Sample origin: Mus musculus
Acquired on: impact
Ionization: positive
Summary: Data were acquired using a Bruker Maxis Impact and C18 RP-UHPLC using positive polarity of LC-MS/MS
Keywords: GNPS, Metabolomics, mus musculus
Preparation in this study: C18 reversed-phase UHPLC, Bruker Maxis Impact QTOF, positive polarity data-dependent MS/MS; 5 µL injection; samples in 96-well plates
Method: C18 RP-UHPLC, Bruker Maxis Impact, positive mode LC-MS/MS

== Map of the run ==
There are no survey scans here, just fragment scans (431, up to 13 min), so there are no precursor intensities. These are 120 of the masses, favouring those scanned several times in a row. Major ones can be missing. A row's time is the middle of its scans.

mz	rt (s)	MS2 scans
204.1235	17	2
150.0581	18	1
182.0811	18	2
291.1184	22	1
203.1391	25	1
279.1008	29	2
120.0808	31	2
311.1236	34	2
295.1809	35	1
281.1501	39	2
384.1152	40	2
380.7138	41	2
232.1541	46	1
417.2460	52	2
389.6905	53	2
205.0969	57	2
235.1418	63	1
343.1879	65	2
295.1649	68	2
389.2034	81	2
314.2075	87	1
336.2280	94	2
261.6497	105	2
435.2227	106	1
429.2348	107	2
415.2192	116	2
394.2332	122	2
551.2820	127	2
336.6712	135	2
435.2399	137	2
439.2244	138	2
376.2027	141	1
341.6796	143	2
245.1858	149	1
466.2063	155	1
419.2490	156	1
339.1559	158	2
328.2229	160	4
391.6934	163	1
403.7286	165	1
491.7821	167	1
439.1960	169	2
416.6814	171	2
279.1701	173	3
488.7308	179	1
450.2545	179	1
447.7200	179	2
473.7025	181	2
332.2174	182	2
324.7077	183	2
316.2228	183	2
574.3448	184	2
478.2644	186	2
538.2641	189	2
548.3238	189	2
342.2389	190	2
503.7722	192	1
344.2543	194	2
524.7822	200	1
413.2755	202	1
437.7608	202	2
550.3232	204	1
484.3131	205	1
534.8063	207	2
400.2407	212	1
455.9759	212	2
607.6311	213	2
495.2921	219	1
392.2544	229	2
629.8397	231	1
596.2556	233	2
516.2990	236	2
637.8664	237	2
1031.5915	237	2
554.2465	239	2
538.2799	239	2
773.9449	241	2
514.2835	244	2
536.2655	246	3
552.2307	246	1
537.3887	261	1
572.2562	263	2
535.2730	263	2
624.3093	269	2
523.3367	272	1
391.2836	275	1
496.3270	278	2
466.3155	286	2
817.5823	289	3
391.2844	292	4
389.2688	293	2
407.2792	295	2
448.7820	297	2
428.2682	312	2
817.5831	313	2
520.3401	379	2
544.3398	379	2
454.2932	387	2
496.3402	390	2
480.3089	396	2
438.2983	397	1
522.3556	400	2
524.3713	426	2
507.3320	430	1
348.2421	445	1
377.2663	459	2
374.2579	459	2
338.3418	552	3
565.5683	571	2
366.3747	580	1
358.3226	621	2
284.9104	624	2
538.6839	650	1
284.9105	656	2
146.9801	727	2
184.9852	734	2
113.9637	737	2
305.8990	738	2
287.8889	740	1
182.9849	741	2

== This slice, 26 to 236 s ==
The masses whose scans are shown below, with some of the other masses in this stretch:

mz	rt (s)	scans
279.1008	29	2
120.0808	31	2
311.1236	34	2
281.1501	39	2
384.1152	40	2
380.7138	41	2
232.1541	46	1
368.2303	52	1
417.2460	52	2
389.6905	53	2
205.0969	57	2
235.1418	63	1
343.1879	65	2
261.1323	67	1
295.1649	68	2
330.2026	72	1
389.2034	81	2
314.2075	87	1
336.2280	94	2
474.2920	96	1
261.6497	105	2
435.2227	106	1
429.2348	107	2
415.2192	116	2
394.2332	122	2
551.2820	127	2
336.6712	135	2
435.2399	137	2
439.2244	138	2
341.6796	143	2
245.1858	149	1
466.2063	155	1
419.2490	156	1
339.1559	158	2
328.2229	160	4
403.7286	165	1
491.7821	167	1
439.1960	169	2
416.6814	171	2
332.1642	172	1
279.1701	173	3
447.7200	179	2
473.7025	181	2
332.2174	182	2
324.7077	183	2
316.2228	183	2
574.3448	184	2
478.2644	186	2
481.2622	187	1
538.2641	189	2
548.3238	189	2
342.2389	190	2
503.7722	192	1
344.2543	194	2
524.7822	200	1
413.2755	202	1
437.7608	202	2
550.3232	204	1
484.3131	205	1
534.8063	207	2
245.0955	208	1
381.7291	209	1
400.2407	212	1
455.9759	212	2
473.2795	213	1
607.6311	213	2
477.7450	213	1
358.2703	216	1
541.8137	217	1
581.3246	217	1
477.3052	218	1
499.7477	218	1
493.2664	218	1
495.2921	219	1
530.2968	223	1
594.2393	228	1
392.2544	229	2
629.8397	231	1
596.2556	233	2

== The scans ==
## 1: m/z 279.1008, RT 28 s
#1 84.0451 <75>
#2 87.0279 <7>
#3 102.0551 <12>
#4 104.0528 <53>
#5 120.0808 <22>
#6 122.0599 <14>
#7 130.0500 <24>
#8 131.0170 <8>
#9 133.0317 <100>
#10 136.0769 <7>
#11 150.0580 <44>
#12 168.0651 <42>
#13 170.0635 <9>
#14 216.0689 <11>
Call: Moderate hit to gamma-Glutamylmethionine, CSCCC(N=C(O)CCC(N)C(=O)O)C(=O)O; C10H18N2O5S as [M+H]+. The formula is firmer than the structure. Compound class: Organic acids and derivatives / Carboxylic acids and derivatives.
Peak assignments:
- 84.0451 C4H6NO+ (C6H13NO4S lost)
- 102.0551 C4H8NO2+ (C6H11NO3S lost)
- 104.0528 C4H10NS+ (C6H9NO5 lost)
- 122.0599 C7H8NO+
- 130.0500 C5H8NO3+ (C5H11NO2S lost)
- 131.0170 C5H7O2S+ (C5H12N2O3 lost)
- 133.0317 C5H9O2S+ (C5H10N2O3 lost)
- 150.0580 C5H12NO2S+ (C5H7NO3 lost)
- 168.0651 C8H10NO3+
- 170.0635 C8H12NOS+ (C2H7NO4 lost)
- 216.0689 C9H14NO3S+ (CH5NO2 lost)

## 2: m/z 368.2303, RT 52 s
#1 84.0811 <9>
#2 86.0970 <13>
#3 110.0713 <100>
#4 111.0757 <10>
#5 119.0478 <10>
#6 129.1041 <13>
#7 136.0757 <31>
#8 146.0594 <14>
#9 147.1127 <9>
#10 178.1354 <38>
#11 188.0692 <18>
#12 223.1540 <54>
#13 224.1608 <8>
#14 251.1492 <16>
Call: Ion C17H30N5O4+, likely [M+H]+ of C17H29N5O4; structure open. Confidence 0.97.
Peak assignments:
- 84.0811 C5H10N+
- 86.0970 C5H12N+
- 110.0713 C5H8N3+
- 136.0757 C8H10NO+
- 146.0594 C9H8NO+
- 147.1127 C6H15N2O2+
- 178.1354 C12H18O+•
- 188.0692 C9H8N4O+•
- 224.1608 C8H22N3O4+ (C9H8N2 lost)
- 251.1492 C12H19N4O2+ (C5H11NO2 lost)
Structure candidates for C17H29N5O4 [M+H]+, most likely first:
- 10% CCC(C)C(NC(=O)C(N)Cc1cnc[nH]1)C(=O)NC(C(=O)O)C(C)C
- 4% CC(C)CC(NC(=O)C(N)Cc1cnc[nH]1)C(=O)NC(C(=O)O)C(C)C
- 86% not listed

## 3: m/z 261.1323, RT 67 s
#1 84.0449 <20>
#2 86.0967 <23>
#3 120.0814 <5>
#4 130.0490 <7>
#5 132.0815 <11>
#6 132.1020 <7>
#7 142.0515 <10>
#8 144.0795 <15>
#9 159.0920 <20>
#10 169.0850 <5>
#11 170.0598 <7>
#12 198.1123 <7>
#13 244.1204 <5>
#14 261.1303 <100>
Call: Low-mass fragments fit 132.1020 C6H14NO2+, 132.0815 C9H10N+, 86.0967 C5H12N+, 84.0449 C4H6NO+. Commonly read as 86.0967 (leucine or isoleucine immonium), 84.0449 (glutamate or glutamine fragment), though other structures fit.

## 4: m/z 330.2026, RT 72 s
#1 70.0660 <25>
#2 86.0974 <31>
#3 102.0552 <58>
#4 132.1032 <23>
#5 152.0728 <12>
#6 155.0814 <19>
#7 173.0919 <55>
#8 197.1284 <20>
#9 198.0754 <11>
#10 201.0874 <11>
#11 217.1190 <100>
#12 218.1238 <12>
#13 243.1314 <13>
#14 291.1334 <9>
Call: Ion C15H28N3O5+, likely [M+H]+ of C15H27N3O5; structure open. Confidence 0.95.
Peak assignments:
- 70.0660 C4H8N+
- 86.0974 C5H12N+
- 102.0552 C4H8NO2+
- 155.0814 C7H11N2O2+ (C8H17NO3 lost)
- 173.0919 C7H13N2O3+ (C8H15NO2 lost)
- 197.1284 C10H17N2O2+ (C5H11NO3 lost)
- 198.0754 C9H12NO4+ (C6H16N2O lost)
- 201.0874 C8H13N2O4+ (C7H15NO lost)
- 217.1190 C9H17N2O4+ (C6H11NO lost)
Structure candidates for C15H27N3O5 [M+H]+, most likely first:
- 8% Ile-Pro-Thr, CCC(C)C(N)C(=O)N1CCCC1C(=O)NC(C(=O)O)C(C)O
- 4% Leu-Thr-Pro, CC(C)CC(N)C(=O)NC(C(=O)N1CCCC1C(=O)O)C(C)O
- 88% not listed

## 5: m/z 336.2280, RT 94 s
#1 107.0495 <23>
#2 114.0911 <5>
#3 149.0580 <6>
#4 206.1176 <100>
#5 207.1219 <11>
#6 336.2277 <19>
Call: Ion C18H30N3O3+, likely [M+H]+ of C18H29N3O3; structure open. Confidence 0.99. Class: Phenols.
Peak assignments:
- 107.0495 C7H7O+
- 114.0911 C6H12NO+
- 206.1176 C12H16NO2+ (C6H14N2O lost)
- 336.2277 C18H30N3O3+ (precursor)
Structure candidates for C18H29N3O3 [M+H]+, most likely first:
- 22% CC(=O)NCCCCNCCCNC(=O)CCc1ccc(O)cc1 (in silico)
- 78% not listed

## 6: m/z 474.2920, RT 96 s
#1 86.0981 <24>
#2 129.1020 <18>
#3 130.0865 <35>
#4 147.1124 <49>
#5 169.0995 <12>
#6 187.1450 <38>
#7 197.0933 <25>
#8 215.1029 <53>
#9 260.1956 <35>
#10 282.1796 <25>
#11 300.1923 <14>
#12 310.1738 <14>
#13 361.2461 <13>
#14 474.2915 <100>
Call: Ion C21H40N5O7+, likely [M+H]+ of C21H39N5O7; structure open. Confidence 0.97. Class: Carboxylic acids and derivatives.
Peak assignments:
- 129.1020 C6H13N2O+
- 130.0865 C6H12NO2+
- 147.1124 C6H15N2O2+
- 187.1450 C9H19N2O2+
- 215.1029 C9H15N2O4+
- 260.1956 C12H26N3O3+
- 300.1923 C14H26N3O4+ (C7H14N2O3 lost)
- 474.2915 C21H40N5O7+ (precursor)
Structure candidates for C21H39N5O7 [M+H]+, most likely first:
- 13% CC(=O)NC(C)C(=O)NC(C(=O)NC(CC(C)C)C(=O)NC(CCCCN)C(=O)O)C(C)O (in silico)
- 87% not listed

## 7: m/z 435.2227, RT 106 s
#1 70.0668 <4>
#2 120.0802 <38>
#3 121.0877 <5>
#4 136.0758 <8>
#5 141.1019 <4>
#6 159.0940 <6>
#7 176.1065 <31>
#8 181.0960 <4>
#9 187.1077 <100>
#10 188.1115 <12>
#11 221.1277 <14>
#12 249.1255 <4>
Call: Ion C21H31N4O6+, likely [M+H]+ of C21H30N4O6; structure open. Confidence 0.99. Class: Polypeptides.
Peak assignments:
- 136.0758 C8H10NO+
- 141.1019 C7H13N2O+
- 176.1065 C11H14NO+
- 187.1077 C8H15N2O3+
- 221.1277 C12H17N2O2+
Structure candidates for C21H30N4O6 [M+H]+, most likely first:
- 21% CC(NC(=O)C1CCCN1C(=O)C(NC(=O)C(N)Cc1ccccc1)C(C)O)C(=O)O (in silico)
- 79% not listed

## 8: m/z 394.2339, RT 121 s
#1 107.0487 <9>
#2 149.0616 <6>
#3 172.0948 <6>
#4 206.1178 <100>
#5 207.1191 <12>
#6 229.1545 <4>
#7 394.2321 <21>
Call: Ion C20H32N3O5+, likely [M+H]+ of C20H31N3O5; structure open. Confidence 0.96.
Peak assignments:
- 107.0487 C7H7O+
- 206.1178 C12H16NO2+ (C8H16N2O3 lost)
- 229.1545 C11H21N2O3+ (C9H11NO2 lost)
- 394.2321 C20H32N3O5+ (precursor)
Structure candidates for C20H31N3O5 [M+H]+, most likely first:
- 23% O=C(O)CCC(=O)NCCCCNCCCNC(=O)CCc1ccc(O)cc1 (in silico)
- 77% not listed

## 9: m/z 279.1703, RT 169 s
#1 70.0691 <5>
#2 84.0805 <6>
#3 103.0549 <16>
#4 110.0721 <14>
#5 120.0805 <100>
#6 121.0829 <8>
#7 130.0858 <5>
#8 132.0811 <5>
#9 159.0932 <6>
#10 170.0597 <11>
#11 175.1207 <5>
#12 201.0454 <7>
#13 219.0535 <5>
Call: Ion C15H23N2O3+, likely [M+H]+ of C15H22N2O3; structure open. Confidence 0.95. Class: Carboxylic acids and derivatives.
Peak assignments:
- 84.0805 C5H10N+ (C10H13NO3 lost)
- 103.0549 C8H7+ (C7H16N2O3 lost)
- 130.0858 C6H12NO2+ (C9H11NO lost)
- 132.0811 C9H10N+ (C6H13NO3 lost)
Structure candidates for C15H22N2O3 [M+H]+, most likely first:
- 13% H-Phe-Leu-OH, CC(C)CC(NC(=O)C(N)Cc1ccccc1)C(=O)O
- 4% H-Ile-Phe, CCC(C)C(N)C(=O)NC(Cc1ccccc1)C(=O)O
- 4% Phenylalanylisoleucine, CCC(C)C(NC(=O)C(N)Cc1ccccc1)C(=O)O
- 79% not listed

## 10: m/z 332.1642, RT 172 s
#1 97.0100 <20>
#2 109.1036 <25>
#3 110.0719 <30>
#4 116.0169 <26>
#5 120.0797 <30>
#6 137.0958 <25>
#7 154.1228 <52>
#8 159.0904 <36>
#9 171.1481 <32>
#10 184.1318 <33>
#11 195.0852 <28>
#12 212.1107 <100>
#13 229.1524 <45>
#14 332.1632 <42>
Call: Low-mass fragments fit 154.1228 C9H16NO+.

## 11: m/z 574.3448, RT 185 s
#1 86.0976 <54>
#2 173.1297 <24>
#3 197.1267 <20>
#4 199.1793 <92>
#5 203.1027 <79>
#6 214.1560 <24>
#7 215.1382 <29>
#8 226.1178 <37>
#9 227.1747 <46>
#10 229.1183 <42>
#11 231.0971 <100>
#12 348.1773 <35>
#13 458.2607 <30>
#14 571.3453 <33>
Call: Ion formula probably C26H48N5O9+. Confidence 0.69.
Peak assignments:
- 197.1267 C8H15N5O+•
- 203.1027 C8H15N2O4+
- 215.1382 C10H19N2O3+
- 226.1178 C10H16N3O3+
- 227.1747 C12H23N2O2+
- 229.1183 C10H17N2O4+
- 231.0971 C9H15N2O5+
- 348.1773 C14H26N3O7+
- 458.2607 C20H36N5O7+ (C6H12O2 lost)

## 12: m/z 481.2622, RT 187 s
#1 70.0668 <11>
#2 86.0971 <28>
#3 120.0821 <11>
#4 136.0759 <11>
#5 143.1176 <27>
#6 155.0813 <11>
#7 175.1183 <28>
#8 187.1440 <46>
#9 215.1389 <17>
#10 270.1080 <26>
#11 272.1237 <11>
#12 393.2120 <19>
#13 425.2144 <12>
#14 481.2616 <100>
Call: Low-mass fragments fit 136.0759 C8H10NO+, 86.0971 C5H12N+. Commonly read as 136.0759 (tyrosine immonium), 86.0971 (leucine or isoleucine immonium), though other structures fit.

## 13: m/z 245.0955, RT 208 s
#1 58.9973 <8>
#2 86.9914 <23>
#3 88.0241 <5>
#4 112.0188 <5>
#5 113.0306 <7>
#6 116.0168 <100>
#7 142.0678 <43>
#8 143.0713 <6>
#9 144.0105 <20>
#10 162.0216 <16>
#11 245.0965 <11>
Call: Ion formula probably C10H17N2O3S+. Confidence 0.61. Class: Carboxylic acids and derivatives.
Peak assignments:
- 116.0168 C4H6NOS+ (C6H11NO2 lost)
- 142.0678 C7H12NS+ (C3H5NO3 lost)
- 144.0105 C5H6NO2S+ (C5H11NO lost)
- 162.0216 C5H8NO3S+ (C5H9N lost)
- 245.0965 C10H17N2O3S+ (precursor)
Structure candidates for C10H16N2O3S [M+H]+, most likely first:
- 12% CCC(C)C1=NC(C(=O)NCC(=O)O)CS1 (in silico)
- 88% not listed

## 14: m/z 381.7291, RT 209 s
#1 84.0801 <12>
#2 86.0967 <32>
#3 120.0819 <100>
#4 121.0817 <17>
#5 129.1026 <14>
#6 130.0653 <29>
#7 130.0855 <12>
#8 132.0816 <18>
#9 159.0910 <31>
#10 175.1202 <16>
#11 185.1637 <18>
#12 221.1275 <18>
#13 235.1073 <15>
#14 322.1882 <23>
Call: Low-mass fragments fit 159.0910 C10H11N2+, 130.0653 C9H8N+, 129.1026 C6H13N2O+, 86.0967 C5H12N+, 84.0801 C5H10N+. Commonly read as 159.0910 (tryptophan immonium), 130.0653 (indole methylene), 86.0967 (leucine or isoleucine immonium), though other structures fit.

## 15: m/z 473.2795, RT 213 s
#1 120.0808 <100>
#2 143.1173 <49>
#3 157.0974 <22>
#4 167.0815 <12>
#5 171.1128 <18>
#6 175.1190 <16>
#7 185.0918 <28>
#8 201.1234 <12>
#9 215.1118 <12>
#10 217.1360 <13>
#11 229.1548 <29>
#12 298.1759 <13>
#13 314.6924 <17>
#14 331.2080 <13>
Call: Ion C22H41N4O5S+, likely [M+H]+ of C22H40N4O5S; structure open. This scan alone may not settle the call. Confidence 0.81.
Peak assignments:
- 143.1173 C7H15N2O+
- 157.0974 C7H13N2O2+
- 167.0815 C8H11N2O2+
- 171.1128 C8H15N2O2+
- 175.1190 C6H15N4O2+
- 185.0918 C8H13N2O3+
- 201.1234 C9H17N2O3+
- 217.1360 C10H21N2OS+
- 229.1548 C11H21N2O3+
- 298.1759 C14H24N3O4+ (C8H17NOS lost)

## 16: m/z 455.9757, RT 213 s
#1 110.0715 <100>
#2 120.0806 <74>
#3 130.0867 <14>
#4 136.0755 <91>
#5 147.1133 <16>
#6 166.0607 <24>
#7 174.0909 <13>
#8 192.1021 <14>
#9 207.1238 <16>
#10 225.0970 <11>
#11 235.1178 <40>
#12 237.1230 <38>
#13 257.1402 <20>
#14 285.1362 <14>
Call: Low-mass fragments fit 136.0755 C8H10NO+, 130.0867 C6H12NO2+. Commonly read as 136.0755 (tyrosine immonium), though other structures fit.

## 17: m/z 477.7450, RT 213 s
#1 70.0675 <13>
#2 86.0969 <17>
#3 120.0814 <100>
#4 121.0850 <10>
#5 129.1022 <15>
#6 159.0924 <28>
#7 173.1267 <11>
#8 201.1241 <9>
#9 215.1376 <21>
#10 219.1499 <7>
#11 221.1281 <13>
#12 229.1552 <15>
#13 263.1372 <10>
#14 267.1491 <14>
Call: Low-mass fragments fit 129.1022 C6H13N2O+, 86.0969 C5H12N+. Commonly read as 86.0969 (leucine or isoleucine immonium), though other structures fit.

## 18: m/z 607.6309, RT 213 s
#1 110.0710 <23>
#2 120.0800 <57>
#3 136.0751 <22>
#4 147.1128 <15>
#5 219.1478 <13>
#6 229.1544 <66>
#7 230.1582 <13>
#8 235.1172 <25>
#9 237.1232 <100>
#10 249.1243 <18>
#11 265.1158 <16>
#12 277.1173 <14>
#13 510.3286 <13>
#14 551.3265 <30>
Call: Low-mass fragments fit 147.1128 C6H15N2O2+, 110.0710 C5H8N3+. Commonly read as 110.0710 (histidine immonium), though other structures fit.

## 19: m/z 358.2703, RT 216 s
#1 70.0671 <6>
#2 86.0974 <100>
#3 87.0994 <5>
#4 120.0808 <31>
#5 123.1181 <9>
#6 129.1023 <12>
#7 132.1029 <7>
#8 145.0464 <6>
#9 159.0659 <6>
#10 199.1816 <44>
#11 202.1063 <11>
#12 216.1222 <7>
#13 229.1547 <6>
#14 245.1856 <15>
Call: Ion formula C18H36N3O4+; adduct and structure open. This scan alone may not settle the call.

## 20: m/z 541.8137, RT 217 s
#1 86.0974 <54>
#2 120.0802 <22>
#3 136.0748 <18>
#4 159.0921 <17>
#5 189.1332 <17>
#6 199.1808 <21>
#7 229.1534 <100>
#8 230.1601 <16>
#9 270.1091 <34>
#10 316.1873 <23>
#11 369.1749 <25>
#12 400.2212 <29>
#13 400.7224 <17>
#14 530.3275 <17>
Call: Low-mass fragments fit 159.0921 C10H11N2+. Commonly read as 159.0921 (tryptophan immonium), though other structures fit.

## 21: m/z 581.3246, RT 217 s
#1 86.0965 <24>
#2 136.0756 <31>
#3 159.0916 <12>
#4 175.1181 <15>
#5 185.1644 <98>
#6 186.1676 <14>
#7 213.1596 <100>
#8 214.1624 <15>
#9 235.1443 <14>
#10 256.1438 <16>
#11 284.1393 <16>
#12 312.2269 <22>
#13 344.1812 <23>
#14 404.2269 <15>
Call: Low-mass fragments fit 159.0916 C10H11N2+, 136.0756 C8H10NO+, 86.0965 C5H12N+. Commonly read as 136.0756 (tyrosine immonium), 86.0965 (leucine or isoleucine immonium), though other structures fit.

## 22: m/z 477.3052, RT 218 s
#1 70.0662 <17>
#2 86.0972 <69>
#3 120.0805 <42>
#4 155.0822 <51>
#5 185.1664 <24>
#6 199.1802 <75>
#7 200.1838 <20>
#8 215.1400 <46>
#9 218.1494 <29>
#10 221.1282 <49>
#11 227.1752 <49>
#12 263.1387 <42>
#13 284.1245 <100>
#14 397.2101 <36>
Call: Low-mass fragments fit 86.0972 C5H12N+. Commonly read as 86.0972 (leucine or isoleucine immonium), though other structures fit.

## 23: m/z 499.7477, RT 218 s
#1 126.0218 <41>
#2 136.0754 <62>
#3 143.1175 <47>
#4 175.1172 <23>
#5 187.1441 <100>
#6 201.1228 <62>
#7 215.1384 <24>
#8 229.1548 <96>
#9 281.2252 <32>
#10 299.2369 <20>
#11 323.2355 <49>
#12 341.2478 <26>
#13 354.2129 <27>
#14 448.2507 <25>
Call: No annotation.

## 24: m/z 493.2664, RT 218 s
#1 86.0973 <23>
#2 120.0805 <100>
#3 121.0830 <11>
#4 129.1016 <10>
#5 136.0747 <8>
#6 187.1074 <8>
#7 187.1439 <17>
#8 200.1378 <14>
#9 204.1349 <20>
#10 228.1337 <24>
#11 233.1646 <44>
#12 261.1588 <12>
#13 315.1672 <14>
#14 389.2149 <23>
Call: Ion C24H37N4O7+, likely [M+H]+ of C24H36N4O7; structure open. Confidence 0.90. Class: Polypeptides. This scan alone may not settle the call.
Peak assignments:
- 86.0973 C5H12N+
- 129.1016 C6H13N2O+
- 187.1074 C8H15N2O3+
- 187.1439 C9H19N2O2+
- 204.1349 C8H18N3O3+
- 228.1337 C10H18N3O3+
- 233.1646 C14H21N2O+
- 261.1588 C15H21N2O2+
- 315.1672 C13H23N4O5+ (C11H14O2 lost)
- 389.2149 C17H31N3O7+•

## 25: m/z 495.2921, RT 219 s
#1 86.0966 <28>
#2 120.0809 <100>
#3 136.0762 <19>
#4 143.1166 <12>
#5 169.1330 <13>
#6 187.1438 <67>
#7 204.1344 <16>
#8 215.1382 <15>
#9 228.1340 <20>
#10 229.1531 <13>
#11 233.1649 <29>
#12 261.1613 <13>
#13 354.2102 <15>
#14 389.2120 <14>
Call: Low-mass fragments fit 136.0762 C8H10NO+, 86.0966 C5H12N+. Commonly read as 136.0762 (tyrosine immonium), 86.0966 (leucine or isoleucine immonium), though other structures fit.

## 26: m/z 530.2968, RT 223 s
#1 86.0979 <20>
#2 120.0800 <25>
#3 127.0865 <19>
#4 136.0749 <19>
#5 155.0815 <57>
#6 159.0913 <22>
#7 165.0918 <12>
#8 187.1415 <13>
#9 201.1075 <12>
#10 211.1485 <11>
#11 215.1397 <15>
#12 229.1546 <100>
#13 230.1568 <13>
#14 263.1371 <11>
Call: Ion formula probably C27H40N5O6+. Confidence 0.52.
Peak assignments:
- 127.0865 C6H11N2O+
- 136.0749 C8H10NO+
- 155.0815 C7H11N2O2+
- 159.0913 C10H11N2+
- 165.0918 C10H13O2+
- 211.1485 C16H19+
- 215.1397 C10H19N2O3+
- 229.1546 C11H21N2O3+
Structure candidates for C27H39N5O6 [M+H]+, most likely first:
- 6% CCC(C)C(NC(=O)C1CCCN1C(=O)C(Cc1ccccc1)NC(=O)C1CCCN1C(=O)CN)C(=O)O
- 4% CC(C)CC(NC(=O)C1CCCN1C(=O)C(Cc1ccccc1)NC(=O)C1CCCN1C(=O)CN)C(=O)O
- 4% CC=C(NC(=O)C(C)N)C(=O)NC(Cc1ccccc1)C(=O)N1CCCC1C(=O)NC(CC(C)C)C(=O)O (in silico)
- 86% not listed

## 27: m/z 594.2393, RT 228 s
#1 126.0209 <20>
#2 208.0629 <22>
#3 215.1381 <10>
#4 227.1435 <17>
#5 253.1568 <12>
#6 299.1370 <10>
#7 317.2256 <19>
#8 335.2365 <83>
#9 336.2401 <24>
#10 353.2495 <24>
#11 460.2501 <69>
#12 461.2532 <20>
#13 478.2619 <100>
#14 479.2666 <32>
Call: Ion C26H44NO10S2+, likely [M+H]+ of C26H43NO10S2; structure open. Confidence 0.85. Class: Steroids and steroid derivatives.
Peak assignments:
- 126.0209 C2H8NO3S+
- 208.0629 C7H14NO4S+
- 227.1435 C16H19O+
- 317.2256 C24H29+
- 335.2365 C24H31O+
- 353.2495 C21H37O2S+
- 460.2501 C23H40O7S+•
Structure candidates for C26H43NO10S2 [M+H]+, most likely first:
- 4% CC(CCC(=O)NCCS(=O)(=O)O)C1CCC2C3C(=O)CC4CC(OS(=O)(=O)O)CCC4(C)C3CC(O)C12C (in silico)
- 3% CC(CCC(=O)NCCS(=O)(=O)O)C1CCC2C3C(OS(=O)(=O)O)CC4CC(=O)CCC4(C)C3CC(O)C12C (in silico)
- 3% CC(CCC(=O)NCCS(=O)(=O)O)C1CCC2C3C(O)CC4CC(=O)CCC4(C)C3CC(OS(=O)(=O)O)C12C (in silico)
- 90% not listed

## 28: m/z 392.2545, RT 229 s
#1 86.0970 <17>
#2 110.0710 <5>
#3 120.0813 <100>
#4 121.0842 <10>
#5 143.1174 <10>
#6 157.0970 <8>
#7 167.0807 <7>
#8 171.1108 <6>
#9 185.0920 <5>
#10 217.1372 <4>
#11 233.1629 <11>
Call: [M+H]+ of C21H33N3O4; a weak lead is Phe-Leu-Ile, CCC(C)C(NC(=O)C(CC(C)C)NC(=O)C(N)Cc1ccccc1)C(=O)O or something close to it. Confidence 0.52. Class: Polypeptides.
Peak assignments:
- 86.0970 C5H12N+
- 110.0710 C5H8N3+
- 143.1174 C7H15N2O+
- 157.0970 C7H13N2O2+
- 167.0807 C8H11N2O2+
- 185.0920 C8H13N2O3+

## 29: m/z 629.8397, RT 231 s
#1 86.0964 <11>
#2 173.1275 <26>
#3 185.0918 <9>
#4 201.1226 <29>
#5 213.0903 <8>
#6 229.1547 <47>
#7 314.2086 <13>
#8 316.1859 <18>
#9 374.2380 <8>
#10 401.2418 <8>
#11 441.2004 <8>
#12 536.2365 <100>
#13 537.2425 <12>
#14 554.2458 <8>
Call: Low-mass fragments fit 86.0964 C5H12N+.

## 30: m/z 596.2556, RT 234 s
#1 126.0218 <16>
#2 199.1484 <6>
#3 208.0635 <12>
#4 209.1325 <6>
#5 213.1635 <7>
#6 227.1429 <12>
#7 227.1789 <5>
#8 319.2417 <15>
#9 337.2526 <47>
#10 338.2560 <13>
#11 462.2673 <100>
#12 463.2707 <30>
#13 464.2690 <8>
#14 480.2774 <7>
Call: Ion formula C26H46NO10S2+; adduct and structure open.

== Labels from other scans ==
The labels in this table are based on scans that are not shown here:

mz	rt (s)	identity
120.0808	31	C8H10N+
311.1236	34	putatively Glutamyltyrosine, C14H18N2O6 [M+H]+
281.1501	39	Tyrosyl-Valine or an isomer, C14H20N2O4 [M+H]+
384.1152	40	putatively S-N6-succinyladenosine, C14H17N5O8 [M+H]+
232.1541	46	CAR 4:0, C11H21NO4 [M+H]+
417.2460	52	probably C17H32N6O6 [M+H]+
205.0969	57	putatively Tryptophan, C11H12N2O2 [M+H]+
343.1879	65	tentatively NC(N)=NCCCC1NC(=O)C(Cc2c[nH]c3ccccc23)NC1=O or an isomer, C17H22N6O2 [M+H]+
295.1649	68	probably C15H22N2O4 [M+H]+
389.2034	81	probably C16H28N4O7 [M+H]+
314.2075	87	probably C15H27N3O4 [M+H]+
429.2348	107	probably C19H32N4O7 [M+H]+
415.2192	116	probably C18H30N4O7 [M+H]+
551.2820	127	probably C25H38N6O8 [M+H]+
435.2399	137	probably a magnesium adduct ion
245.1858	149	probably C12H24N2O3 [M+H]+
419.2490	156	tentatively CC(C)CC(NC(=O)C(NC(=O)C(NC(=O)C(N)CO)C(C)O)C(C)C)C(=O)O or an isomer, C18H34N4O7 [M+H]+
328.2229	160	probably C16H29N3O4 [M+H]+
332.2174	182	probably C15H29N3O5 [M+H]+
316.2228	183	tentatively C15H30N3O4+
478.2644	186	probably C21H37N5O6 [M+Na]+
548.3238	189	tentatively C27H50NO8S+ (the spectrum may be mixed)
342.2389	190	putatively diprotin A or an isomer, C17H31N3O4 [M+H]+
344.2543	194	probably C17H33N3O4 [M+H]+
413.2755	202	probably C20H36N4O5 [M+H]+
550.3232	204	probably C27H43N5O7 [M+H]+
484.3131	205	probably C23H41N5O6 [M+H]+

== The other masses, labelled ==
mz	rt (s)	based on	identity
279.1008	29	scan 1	tentatively gamma-Glutamylmethionine or an isomer, C10H18N2O5S [M+H]+
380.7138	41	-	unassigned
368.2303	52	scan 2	probably C17H29N5O4 [M+H]+
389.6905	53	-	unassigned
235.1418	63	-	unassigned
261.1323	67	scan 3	unassigned
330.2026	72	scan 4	probably C15H27N3O5 [M+H]+
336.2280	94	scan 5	probably C18H29N3O3 [M+H]+
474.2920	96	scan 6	probably C21H39N5O7 [M+H]+
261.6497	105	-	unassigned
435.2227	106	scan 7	probably C21H30N4O6 [M+H]+
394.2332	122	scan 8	probably C20H31N3O5 [M+H]+
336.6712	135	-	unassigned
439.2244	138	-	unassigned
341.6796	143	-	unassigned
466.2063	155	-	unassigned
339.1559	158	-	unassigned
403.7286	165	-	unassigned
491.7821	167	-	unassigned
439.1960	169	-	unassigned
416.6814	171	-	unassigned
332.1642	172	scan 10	unassigned
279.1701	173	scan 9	probably C15H22N2O3 [M+H]+
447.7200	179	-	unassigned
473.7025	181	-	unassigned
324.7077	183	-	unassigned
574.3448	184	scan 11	tentatively C26H48N5O9+
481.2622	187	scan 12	unassigned
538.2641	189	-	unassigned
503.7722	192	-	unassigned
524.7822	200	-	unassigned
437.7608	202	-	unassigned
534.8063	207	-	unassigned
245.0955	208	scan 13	tentatively C10H17N2O3S+
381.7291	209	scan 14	unassigned
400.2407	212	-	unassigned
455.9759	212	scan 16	unassigned
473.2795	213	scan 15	probably C22H40N4O5S [M+H]+
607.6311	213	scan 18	unassigned
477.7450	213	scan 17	unassigned
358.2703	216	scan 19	probably C18H36N3O4+
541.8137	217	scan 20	unassigned
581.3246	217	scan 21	unassigned
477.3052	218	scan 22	unassigned
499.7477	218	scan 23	unassigned
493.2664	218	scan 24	probably C24H36N4O7 [M+H]+
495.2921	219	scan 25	unassigned
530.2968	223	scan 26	tentatively C27H40N5O6+
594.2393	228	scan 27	probably C26H43NO10S2 [M+H]+
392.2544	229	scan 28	tentatively Phe-Leu-Ile or an isomer, C21H33N3O4 [M+H]+
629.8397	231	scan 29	unassigned
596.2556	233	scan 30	probably C26H46NO10S2+